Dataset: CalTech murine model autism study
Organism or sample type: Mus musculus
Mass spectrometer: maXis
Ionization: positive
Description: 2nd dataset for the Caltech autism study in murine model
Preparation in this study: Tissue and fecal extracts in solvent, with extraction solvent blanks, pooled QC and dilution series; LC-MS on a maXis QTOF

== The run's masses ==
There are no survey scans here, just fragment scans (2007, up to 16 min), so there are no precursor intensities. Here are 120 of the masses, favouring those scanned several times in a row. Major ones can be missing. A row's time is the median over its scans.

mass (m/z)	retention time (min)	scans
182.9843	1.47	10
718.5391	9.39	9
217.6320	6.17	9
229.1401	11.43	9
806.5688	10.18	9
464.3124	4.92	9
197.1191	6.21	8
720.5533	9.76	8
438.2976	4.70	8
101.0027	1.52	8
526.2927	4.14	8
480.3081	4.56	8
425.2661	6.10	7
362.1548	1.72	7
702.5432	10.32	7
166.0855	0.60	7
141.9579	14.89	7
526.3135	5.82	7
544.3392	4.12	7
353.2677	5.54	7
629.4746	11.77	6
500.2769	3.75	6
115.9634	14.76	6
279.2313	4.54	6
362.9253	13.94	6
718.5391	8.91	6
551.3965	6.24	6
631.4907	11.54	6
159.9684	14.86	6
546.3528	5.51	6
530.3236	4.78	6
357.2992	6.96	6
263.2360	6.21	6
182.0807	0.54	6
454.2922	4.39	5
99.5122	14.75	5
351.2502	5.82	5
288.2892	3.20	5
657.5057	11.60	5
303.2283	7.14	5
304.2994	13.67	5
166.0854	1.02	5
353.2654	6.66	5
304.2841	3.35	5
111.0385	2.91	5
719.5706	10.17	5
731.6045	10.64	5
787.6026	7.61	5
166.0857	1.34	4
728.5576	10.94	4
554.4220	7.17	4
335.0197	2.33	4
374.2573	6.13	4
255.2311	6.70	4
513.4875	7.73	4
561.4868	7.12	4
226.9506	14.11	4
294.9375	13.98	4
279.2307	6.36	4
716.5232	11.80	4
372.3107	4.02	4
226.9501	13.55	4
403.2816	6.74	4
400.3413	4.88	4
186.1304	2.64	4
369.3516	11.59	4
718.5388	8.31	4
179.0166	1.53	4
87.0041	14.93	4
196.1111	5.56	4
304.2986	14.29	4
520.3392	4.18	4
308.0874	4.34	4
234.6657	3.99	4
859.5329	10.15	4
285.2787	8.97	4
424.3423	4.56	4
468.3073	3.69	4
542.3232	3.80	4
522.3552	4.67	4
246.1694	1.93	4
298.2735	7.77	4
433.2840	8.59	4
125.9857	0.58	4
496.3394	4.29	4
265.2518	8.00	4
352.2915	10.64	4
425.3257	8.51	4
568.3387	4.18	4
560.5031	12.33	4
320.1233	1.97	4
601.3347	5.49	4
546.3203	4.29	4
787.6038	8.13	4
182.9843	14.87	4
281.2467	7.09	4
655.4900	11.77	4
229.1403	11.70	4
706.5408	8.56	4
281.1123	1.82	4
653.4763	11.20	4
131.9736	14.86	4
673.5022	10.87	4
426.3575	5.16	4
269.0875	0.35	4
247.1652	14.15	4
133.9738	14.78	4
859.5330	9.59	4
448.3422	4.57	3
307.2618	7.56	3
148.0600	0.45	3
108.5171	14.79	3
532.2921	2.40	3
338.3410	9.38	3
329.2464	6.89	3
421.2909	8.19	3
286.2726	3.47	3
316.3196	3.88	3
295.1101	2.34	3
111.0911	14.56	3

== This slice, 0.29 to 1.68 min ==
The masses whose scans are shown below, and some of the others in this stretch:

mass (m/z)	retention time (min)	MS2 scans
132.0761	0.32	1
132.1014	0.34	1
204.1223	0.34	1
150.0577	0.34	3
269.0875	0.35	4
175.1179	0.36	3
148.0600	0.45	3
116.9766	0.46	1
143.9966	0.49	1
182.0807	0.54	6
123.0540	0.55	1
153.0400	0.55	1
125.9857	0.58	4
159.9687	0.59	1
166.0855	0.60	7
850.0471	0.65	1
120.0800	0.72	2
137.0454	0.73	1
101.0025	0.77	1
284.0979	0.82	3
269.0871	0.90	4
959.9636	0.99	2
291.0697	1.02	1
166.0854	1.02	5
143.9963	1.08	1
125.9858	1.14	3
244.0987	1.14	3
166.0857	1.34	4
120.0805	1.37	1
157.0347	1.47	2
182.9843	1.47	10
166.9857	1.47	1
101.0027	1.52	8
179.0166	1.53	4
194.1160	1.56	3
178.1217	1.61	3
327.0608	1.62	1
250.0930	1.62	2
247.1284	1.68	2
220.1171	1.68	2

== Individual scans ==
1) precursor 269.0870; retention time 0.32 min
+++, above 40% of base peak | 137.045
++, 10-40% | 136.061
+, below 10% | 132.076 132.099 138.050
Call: C10H12N4O5, seen as [M+H]+; assigned to Inosine, O=c1nc[nH]c2c1ncn2C1OC(CO)C(O)C1O. Likely class: Purine nucleosides.
Possible structures for C10H12N4O5 [M+H]+ (probability): Inosine, O=c1nc[nH]c2c1ncn2C1OC(CO)C(O)C1O (0.91) | other (0.09)
Peaks: 137.045 = C5H5N4O+ | 136.061 = C4H10NO4+ | 132.076 = C4H10N3O2+

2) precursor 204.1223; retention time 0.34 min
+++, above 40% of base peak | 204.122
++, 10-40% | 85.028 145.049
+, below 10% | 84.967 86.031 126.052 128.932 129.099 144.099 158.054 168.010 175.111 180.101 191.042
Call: Composition C9H18NO4+; not identified further.
Peaks: 204.122 = C9H18NO4+ precursor | 145.049 = C6H9O4+ (C3H9N lost) | 85.028 = C4H5O2+

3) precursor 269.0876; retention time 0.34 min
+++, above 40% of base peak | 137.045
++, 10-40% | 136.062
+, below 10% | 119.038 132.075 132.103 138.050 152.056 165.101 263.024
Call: C10H12N4O5, seen as [M+H]+; assigned to Inosine, O=c1nc[nH]c2c1ncn2C1OC(CO)C(O)C1O. Likely class: Purine nucleosides.
Possible structures for C10H12N4O5 [M+H]+ (probability): Inosine, O=c1nc[nH]c2c1ncn2C1OC(CO)C(O)C1O (0.91) | other (0.09)
Peaks: 132.075 = C4H10N3O2+

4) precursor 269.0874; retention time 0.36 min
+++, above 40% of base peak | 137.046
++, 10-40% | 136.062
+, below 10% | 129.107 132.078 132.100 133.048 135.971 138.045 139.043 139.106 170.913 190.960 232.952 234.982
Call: C10H12N4O5, seen as [M+H]+; assigned to Inosine, O=c1nc[nH]c2c1ncn2C1OC(CO)C(O)C1O. Likely class: Purine nucleosides.
Possible structures for C10H12N4O5 [M+H]+ (probability): Inosine, O=c1nc[nH]c2c1ncn2C1OC(CO)C(O)C1O (0.90) | other (0.10)
Peaks: 137.046 = C5H5N4O+

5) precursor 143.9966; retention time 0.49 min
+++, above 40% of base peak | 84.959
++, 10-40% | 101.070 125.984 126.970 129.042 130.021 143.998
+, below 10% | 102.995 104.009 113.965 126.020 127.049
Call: Losses from the precursor: NH3 to 126.970. No formula scored well. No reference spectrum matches.

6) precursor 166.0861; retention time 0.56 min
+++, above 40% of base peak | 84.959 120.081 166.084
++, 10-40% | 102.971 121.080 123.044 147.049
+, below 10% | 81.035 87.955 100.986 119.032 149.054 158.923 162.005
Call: Ion C9H12NO2+, likely [M+H]+ of C9H11NO2; structure open.
Possible structures for C9H11NO2 [M+H]+ (probability): Phenylalanine, NC(Cc1ccccc1)C(=O)O (0.29) | other (0.71)
Peaks: 123.044 = C7H7O2+ (C2H5N lost) | 120.081 = C8H10N+ (CH2O2 lost)

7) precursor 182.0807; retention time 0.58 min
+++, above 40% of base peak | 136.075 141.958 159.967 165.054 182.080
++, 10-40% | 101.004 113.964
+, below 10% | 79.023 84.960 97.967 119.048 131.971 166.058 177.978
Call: C9H11NO3, seen as [M+H]+; assigned to Tyrosine, NC(Cc1ccc(O)cc1)C(=O)O. Likely class: Carboxylic acids and derivatives.
Possible structures for C9H11NO3 [M+H]+ (probability): Tyrosine, NC(Cc1ccc(O)cc1)C(=O)O (0.90) | other (0.10)
Peaks: 182.080 = C9H12NO3+ precursor | 165.054 = C9H9O3+ (NH3 lost) | 136.075 = C8H10NO+ tyrosine immonium | 119.048 = C8H7O+ (CH5NO2 lost)

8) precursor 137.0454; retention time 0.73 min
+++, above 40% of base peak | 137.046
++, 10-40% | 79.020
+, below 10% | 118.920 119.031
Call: Ion C5H5N4O+, likely [M+H]+ of C5H4N4O; structure open.

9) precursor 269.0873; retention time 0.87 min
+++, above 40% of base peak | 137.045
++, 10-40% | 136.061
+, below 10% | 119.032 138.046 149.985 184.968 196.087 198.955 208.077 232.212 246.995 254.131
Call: C10H12N4O5, seen as [M+H]+; assigned to Inosine, O=c1nc[nH]c2c1ncn2C1OC(CO)C(O)C1O. Likely class: Purine nucleosides.
Possible structures for C10H12N4O5 [M+H]+ (probability): Inosine, O=c1nc[nH]c2c1ncn2C1OC(CO)C(O)C1O (0.91) | other (0.09)
Peaks: 137.045 = C5H5N4O+ | 136.061 = C4H10NO4+

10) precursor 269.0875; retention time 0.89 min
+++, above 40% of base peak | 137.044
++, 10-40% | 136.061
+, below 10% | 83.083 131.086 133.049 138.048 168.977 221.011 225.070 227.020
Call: C10H12N4O5, seen as [M+H]+; assigned to Inosine, O=c1nc[nH]c2c1ncn2C1OC(CO)C(O)C1O. Likely class: Purine nucleosides.
Possible structures for C10H12N4O5 [M+H]+ (probability): Inosine, O=c1nc[nH]c2c1ncn2C1OC(CO)C(O)C1O (0.91) | other (0.09)
Peaks: 136.061 = C4H10NO4+

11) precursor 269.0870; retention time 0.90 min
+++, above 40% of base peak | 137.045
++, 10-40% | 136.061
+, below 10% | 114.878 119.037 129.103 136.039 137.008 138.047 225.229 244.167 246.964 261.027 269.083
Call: C10H12N4O5, seen as [M+H]+; assigned to Inosine, O=c1nc[nH]c2c1ncn2C1OC(CO)C(O)C1O. Likely class: Purine nucleosides.
Possible structures for C10H12N4O5 [M+H]+ (probability): Inosine, O=c1nc[nH]c2c1ncn2C1OC(CO)C(O)C1O (0.91) | other (0.09)
Peaks: 137.045 = C5H5N4O+ | 136.061 = C4H10NO4+

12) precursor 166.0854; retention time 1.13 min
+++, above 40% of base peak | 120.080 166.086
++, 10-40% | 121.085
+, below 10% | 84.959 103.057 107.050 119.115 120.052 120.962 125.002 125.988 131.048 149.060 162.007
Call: Level 2: Phenylalanine | C9H11NO2 | [M+H]+ | NC(Cc1ccccc1)C(=O)O. Class: Organic acids and derivatives / Carboxylic acids and derivatives.
Peaks: 166.086 = C9H12NO2+ precursor | 149.060 = C9H9O2+ (NH3 lost) | 131.048 = C9H7O+ (H2O + NH3 lost) | 120.080 = C8H10N+ (CH2O2 lost) | 107.050 = C7H7O+ (C2H5NO lost)

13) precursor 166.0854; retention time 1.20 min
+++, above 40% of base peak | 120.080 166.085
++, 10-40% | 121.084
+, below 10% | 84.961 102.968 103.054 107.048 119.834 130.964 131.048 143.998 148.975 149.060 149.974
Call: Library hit: Phenylalanine; C9H11NO2; [M+H]+; c1ccccc1CC(N)C(=O)O. Class: Carboxylic acids and derivatives.
Peaks: 166.085 = C9H12NO2+ precursor | 149.060 = C9H9O2+ (NH3 lost) | 131.048 = C9H7O+ (H2O + NH3 lost) | 120.080 = C8H10N+ (CH2O2 lost) | 107.048 = C7H7O+ (C2H5NO lost) | 103.054 = C8H7+ (CH5NO2 lost)

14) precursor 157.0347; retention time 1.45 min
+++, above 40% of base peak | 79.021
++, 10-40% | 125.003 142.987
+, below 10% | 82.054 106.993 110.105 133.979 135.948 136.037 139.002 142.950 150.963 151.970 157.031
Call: Composition C4H13O2S2+; not identified further.
Peaks: 79.021 = C2H7OS+ (C2H6OS lost)

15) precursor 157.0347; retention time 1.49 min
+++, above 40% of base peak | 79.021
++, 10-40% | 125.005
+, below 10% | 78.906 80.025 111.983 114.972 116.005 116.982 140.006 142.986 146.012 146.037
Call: Composition C4H13O2S2+; not identified further.
Peaks: 79.021 = C2H7OS+ (C2H6OS lost)

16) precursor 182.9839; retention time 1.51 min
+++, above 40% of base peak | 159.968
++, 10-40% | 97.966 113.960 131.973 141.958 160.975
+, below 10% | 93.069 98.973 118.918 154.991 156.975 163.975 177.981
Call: Reads as inorganic or metal-containing ion.

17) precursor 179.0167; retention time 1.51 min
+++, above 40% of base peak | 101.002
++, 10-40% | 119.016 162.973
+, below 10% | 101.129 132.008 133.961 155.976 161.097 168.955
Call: Tentative composition C4H12NaO2S2+. This scan alone may not settle the call.
Peaks: 101.002 = C2H6NaOS+ (C2H6OS lost)

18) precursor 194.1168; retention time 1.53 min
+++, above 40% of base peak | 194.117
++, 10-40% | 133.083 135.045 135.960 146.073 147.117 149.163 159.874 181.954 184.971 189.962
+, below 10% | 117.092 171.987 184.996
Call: Tentative composition C11H16NO2+.

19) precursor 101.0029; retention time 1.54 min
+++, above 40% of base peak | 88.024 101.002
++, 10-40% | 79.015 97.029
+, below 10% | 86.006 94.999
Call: Tentative composition C2H6NaOS+. Possibly formed in the source.

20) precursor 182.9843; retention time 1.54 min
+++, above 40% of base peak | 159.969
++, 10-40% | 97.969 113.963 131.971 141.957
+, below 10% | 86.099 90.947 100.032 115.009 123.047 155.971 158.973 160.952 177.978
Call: Reads as inorganic or metal-containing ion.

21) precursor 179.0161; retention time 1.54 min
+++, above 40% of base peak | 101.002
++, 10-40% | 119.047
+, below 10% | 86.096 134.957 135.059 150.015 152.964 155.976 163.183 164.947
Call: Tentative composition C4H12NaO2S2+. This scan alone may not settle the call.
Peaks: 101.002 = C2H6NaOS+ (C2H6OS lost)

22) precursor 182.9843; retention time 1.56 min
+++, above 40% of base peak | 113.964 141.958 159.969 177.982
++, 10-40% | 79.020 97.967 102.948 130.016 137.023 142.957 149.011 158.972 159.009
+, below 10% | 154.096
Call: Reads as inorganic or metal-containing ion.

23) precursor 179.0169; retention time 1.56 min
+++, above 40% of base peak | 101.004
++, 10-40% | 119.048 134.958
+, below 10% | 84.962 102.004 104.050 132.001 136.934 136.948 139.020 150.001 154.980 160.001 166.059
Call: Tentative composition C4H12NaO2S2+. This scan alone may not settle the call.
Peaks: 101.004 = C2H6NaOS+ (C2H6OS lost)

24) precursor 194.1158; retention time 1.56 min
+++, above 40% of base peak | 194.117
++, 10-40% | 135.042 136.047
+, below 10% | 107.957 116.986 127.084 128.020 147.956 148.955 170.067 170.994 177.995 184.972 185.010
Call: Composition C11H16NO2+; not identified further. This scan alone may not settle the call.

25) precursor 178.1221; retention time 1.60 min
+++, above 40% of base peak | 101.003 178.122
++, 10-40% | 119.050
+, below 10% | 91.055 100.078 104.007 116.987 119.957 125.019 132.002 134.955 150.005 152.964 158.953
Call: Composition C11H16NO+; not identified further. This scan alone may not settle the call.

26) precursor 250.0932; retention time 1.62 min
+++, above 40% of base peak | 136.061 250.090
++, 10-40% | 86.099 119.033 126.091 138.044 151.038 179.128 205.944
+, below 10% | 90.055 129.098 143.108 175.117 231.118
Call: Fragments with one fitting formula: 90.055 C3H8NO2+. No formula scored well. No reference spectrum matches.

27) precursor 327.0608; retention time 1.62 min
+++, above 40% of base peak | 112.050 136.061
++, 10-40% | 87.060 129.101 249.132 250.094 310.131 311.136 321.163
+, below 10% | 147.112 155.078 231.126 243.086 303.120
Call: Fragments with one fitting formula: 147.112 C6H15N2O2+. No formula scored well. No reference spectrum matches.

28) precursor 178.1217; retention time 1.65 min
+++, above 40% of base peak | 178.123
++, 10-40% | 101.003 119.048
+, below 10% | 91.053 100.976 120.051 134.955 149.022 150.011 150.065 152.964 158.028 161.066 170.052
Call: Composition C11H16NO+; not identified further. This scan alone may not settle the call.

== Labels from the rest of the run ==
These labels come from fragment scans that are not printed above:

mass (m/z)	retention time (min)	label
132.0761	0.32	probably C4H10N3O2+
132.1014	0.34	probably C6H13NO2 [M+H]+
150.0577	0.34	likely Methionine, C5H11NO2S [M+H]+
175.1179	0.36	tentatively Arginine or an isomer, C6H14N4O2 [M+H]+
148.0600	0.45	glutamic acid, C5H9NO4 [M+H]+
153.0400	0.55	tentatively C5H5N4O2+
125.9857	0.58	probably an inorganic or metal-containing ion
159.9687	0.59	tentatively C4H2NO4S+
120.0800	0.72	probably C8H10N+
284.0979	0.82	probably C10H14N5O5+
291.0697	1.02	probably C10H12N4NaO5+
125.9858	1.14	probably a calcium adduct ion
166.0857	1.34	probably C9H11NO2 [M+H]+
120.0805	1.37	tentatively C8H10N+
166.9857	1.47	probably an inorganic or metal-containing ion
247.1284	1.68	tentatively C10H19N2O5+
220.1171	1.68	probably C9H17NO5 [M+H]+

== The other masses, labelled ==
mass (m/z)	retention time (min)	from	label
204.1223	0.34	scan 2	C9H18NO4+
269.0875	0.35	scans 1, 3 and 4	Inosine, C10H12N4O5 [M+H]+
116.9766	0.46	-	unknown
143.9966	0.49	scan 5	unknown
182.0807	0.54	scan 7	Tyrosine, C9H11NO3 [M+H]+
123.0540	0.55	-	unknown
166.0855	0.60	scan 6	probably C9H11NO2 [M+H]+
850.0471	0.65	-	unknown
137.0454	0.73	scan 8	probably C5H4N4O [M+H]+
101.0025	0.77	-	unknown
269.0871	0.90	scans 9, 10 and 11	Inosine, C10H12N4O5 [M+H]+
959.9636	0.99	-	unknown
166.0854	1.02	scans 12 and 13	putatively Phenylalanine, C9H11NO2 [M+H]+
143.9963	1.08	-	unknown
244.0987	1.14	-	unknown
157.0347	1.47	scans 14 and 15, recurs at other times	C4H13O2S2+ (perhaps background, or a peak's tail)
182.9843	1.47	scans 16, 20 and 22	probably an inorganic or metal-containing ion
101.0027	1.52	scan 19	tentatively C2H6NaOS+
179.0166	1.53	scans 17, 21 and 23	tentatively C4H12NaO2S2+
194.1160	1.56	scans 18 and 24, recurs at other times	tentatively C11H16NO2+ (perhaps background, or a peak's tail)
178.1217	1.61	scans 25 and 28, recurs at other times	probably C11H16NO+ (perhaps background, or a peak's tail)
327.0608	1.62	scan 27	unknown
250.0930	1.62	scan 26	unknown